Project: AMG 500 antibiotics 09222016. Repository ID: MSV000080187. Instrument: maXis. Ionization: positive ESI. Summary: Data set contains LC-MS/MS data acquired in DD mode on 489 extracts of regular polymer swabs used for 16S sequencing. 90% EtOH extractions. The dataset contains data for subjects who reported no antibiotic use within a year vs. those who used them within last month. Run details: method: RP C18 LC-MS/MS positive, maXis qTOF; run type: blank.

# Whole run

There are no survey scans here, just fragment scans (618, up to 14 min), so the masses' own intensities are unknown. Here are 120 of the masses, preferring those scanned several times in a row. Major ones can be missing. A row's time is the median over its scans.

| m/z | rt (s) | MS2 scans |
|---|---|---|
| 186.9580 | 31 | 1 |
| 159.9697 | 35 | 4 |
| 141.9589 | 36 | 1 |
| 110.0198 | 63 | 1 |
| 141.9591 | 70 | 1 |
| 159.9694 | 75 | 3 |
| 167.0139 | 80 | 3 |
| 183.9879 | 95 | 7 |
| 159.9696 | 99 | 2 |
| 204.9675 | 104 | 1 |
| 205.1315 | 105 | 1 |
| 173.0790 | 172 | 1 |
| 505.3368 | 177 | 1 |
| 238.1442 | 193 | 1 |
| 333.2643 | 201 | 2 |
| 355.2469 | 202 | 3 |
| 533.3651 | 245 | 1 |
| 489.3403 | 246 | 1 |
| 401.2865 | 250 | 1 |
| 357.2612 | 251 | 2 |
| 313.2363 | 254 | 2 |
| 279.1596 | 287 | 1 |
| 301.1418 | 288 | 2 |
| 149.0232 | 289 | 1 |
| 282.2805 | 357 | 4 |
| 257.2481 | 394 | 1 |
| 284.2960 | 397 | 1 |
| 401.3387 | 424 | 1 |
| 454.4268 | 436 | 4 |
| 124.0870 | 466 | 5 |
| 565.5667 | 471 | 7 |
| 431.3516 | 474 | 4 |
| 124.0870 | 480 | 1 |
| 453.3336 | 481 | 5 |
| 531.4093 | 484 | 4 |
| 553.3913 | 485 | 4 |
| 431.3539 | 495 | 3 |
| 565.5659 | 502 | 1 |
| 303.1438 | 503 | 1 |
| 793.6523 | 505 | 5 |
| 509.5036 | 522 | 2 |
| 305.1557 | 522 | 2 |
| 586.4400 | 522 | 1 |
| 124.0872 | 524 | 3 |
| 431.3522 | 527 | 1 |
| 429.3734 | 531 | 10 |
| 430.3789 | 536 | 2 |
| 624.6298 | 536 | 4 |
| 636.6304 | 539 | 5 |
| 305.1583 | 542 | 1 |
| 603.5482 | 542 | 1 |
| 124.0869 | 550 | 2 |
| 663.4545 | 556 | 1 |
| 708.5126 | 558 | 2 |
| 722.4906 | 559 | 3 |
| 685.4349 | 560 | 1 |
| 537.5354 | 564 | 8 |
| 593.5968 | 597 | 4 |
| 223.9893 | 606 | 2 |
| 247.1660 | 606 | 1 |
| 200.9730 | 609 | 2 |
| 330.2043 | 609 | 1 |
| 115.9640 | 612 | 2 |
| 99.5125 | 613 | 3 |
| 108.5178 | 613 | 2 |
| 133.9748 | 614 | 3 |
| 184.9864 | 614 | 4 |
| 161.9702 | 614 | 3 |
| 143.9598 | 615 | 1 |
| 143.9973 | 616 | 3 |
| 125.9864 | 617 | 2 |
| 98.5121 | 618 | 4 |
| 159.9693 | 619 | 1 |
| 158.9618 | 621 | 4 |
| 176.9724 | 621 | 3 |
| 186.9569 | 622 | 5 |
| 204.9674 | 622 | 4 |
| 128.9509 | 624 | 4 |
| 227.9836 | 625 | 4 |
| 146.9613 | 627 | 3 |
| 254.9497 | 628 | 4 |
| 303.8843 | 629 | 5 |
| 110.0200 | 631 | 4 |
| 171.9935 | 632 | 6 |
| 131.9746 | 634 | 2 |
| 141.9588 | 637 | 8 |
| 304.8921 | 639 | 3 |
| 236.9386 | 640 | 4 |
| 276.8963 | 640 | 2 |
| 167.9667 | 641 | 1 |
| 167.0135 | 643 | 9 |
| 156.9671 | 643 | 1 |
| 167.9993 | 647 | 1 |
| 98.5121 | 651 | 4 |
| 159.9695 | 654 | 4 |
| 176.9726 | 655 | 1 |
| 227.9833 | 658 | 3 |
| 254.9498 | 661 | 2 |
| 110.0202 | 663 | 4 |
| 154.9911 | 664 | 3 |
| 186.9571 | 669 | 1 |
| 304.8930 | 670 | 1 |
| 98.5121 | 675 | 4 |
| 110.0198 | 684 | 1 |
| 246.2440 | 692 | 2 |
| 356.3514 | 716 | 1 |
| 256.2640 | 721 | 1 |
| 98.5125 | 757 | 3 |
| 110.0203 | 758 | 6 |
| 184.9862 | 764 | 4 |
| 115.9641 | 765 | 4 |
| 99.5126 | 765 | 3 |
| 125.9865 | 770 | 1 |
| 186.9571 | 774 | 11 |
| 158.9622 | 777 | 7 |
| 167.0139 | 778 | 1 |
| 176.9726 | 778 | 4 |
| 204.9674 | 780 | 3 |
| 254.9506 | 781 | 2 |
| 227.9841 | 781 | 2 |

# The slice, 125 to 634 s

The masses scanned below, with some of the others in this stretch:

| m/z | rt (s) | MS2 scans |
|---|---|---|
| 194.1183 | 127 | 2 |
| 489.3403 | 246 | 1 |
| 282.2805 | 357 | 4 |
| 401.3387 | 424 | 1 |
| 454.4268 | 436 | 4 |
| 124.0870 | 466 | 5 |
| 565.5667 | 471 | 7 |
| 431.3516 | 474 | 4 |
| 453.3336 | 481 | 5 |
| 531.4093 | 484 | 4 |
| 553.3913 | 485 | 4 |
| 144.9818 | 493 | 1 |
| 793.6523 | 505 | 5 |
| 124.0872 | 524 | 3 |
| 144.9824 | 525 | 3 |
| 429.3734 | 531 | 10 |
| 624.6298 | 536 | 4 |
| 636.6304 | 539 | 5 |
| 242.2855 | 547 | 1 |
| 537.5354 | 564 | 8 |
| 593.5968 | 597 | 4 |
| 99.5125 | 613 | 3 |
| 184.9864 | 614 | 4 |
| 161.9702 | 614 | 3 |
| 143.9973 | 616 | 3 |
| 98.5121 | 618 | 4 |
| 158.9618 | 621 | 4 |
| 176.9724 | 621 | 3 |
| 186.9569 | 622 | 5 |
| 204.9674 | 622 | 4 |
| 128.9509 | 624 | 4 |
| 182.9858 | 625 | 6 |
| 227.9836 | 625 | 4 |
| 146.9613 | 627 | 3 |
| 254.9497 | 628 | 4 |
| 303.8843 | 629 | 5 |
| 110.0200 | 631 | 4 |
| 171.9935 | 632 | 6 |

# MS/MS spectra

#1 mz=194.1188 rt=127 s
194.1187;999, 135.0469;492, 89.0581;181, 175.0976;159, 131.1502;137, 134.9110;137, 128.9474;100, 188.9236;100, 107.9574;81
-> The ion is C11H16NO2+. This scan alone may not settle the call.

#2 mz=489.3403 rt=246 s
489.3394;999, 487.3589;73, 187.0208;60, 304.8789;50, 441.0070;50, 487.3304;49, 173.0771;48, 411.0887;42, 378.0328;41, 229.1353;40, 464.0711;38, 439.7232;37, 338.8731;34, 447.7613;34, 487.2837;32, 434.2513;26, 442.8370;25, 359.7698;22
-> The ion is C24H50NaO8+. This ion alone may not settle the call.

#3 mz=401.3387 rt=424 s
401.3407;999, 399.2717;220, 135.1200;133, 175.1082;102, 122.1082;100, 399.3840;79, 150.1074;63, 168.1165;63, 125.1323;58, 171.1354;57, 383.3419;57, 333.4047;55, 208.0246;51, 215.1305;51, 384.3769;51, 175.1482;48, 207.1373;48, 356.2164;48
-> Tentative composition C27H45O2+. This scan alone may not settle the call.

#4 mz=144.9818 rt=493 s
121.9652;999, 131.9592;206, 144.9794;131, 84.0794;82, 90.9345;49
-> Tentative composition C2H7ClO3P+. Much of the strong signal is not assigned to this ion.

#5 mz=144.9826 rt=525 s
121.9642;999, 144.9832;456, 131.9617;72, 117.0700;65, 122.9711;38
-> Likely inorganic or metal-containing ion.

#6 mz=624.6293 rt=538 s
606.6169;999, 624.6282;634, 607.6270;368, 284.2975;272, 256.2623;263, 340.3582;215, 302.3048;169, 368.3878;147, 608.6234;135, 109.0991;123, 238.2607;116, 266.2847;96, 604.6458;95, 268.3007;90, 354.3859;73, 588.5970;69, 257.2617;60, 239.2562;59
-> Tentatively the lipid Cer 40:0;O2 (C40H81NO3, [M+H]+).
Fragment ions:
- 256.2623 = C16H34NO+
- 266.2847 = C18H36N+
- 268.3007 = C18H38N+
- 302.3048 = C18H40NO2+
- 340.3582 = C22H46NO+
- 368.3878 = C24H50NO+
- 606.6169 = C40H80NO2+
- 624.6282 = C40H82NO3+ (precursor)

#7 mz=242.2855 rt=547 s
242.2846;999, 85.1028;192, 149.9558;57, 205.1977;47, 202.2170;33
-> The ion is C16H36N+. This scan alone may not settle the call.

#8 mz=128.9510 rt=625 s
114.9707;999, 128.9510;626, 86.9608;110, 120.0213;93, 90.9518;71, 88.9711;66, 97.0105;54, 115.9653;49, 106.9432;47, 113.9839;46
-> Likely inorganic or metal-containing ion.

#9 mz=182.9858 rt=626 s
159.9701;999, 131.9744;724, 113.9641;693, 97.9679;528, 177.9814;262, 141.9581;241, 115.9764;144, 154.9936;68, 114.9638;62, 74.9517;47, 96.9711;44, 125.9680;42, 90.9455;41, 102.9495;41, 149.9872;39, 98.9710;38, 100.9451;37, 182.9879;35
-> Likely inorganic or metal-containing ion.

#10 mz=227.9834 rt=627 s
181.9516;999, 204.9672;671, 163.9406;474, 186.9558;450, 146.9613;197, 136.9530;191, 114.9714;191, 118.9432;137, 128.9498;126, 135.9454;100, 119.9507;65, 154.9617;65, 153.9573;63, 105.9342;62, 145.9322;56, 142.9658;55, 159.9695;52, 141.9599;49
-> Likely inorganic or metal-containing ion.

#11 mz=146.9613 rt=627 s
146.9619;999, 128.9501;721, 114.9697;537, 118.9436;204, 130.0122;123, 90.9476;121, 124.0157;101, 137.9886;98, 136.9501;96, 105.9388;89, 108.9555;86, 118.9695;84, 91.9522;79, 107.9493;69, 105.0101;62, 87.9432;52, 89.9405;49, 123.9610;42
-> Likely inorganic or metal-containing ion.

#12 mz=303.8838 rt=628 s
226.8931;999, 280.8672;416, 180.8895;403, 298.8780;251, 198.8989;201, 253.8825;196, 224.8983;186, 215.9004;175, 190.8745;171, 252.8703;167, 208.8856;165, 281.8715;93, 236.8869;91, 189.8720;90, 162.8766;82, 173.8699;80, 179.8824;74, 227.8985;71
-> Likely inorganic or metal-containing ion.

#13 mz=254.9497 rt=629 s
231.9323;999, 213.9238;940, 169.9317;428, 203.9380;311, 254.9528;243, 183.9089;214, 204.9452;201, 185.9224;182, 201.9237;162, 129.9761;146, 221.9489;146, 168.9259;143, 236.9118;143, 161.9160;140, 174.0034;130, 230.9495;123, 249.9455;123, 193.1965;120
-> Tentative composition C7H6Cl3N2O2+. This scan alone may not settle the call. Much of the strong signal is not assigned to this ion.

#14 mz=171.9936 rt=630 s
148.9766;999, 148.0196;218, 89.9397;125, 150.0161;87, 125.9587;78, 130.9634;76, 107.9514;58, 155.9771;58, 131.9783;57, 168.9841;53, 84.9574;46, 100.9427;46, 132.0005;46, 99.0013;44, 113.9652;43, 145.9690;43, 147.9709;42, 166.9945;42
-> Likely inorganic or metal-containing ion.

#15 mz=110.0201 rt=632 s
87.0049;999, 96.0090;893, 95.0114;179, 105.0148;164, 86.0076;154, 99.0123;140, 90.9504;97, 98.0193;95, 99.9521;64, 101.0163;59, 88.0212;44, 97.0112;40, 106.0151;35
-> Likely inorganic or metal-containing ion. This scan alone may not settle the call.

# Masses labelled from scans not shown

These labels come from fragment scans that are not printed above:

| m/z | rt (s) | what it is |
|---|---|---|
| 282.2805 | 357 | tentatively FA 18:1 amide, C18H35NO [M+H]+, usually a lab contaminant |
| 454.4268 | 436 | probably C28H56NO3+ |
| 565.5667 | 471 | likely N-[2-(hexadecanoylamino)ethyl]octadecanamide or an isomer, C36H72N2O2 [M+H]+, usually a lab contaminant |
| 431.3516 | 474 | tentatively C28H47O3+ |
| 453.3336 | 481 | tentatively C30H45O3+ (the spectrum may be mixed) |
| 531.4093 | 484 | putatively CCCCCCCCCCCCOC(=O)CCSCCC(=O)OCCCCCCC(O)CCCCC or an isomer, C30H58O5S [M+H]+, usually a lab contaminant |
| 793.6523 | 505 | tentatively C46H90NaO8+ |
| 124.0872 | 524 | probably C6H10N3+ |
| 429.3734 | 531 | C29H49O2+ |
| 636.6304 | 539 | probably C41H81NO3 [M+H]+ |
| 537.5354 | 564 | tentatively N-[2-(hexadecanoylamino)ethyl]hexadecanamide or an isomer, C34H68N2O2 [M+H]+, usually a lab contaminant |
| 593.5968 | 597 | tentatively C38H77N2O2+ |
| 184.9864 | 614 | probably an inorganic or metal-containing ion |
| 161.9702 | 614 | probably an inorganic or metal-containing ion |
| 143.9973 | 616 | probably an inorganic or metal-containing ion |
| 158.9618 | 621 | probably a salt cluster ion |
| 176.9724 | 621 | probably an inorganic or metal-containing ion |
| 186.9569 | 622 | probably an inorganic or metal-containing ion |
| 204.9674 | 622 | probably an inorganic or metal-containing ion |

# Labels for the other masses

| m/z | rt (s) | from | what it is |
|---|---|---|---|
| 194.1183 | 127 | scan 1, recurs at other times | probably C11H16NO2+ (perhaps background, or a peak's tail) |
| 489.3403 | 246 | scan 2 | probably C24H50NaO8+ |
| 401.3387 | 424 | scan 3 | tentatively C27H45O2+ |
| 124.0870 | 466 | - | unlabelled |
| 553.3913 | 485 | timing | probably [M+Na]+ of the molecule that gives 531.4093 (putatively CCCCCCCCCCCCOC(=O)CCSCCC(=O)OCCCCCCC(O)CCCCC or an isomer), usually a lab contaminant |
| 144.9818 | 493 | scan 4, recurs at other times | tentatively C2H7ClO3P+ (the spectrum may be mixed) (perhaps background, or a peak's tail) |
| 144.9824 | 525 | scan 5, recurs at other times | probably an inorganic or metal-containing ion (perhaps background, or a peak's tail) |
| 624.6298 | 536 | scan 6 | tentatively Cer 40:0;O2, C40H81NO3 [M+H]+ |
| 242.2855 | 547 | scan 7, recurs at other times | probably C16H36N+ (perhaps background, or a peak's tail) |
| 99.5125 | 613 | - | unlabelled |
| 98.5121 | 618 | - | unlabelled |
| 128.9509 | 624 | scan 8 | probably an inorganic or metal-containing ion |
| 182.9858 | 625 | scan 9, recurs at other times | probably an inorganic or metal-containing ion (perhaps background, or a peak's tail) |
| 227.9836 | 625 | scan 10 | probably an inorganic or metal-containing ion |
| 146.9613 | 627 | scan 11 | probably an inorganic or metal-containing ion |
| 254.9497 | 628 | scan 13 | tentatively C7H6Cl3N2O2+ (the spectrum may be mixed) |
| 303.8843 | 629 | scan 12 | probably an inorganic or metal-containing ion |
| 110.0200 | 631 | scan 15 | probably an inorganic or metal-containing ion |
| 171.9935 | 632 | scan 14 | probably an inorganic or metal-containing ion |

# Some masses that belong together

- At 484 s, 2 masses probably come from one molecule, putatively CCCCCCCCCCCCOC(=O)CCSCCC(=O)OCCCCCCC(O)CCCCC or an isomer (C30H58O5S), usually a lab contaminant: 531.4093 [M+H]+ and 553.3913 [M+Na]+.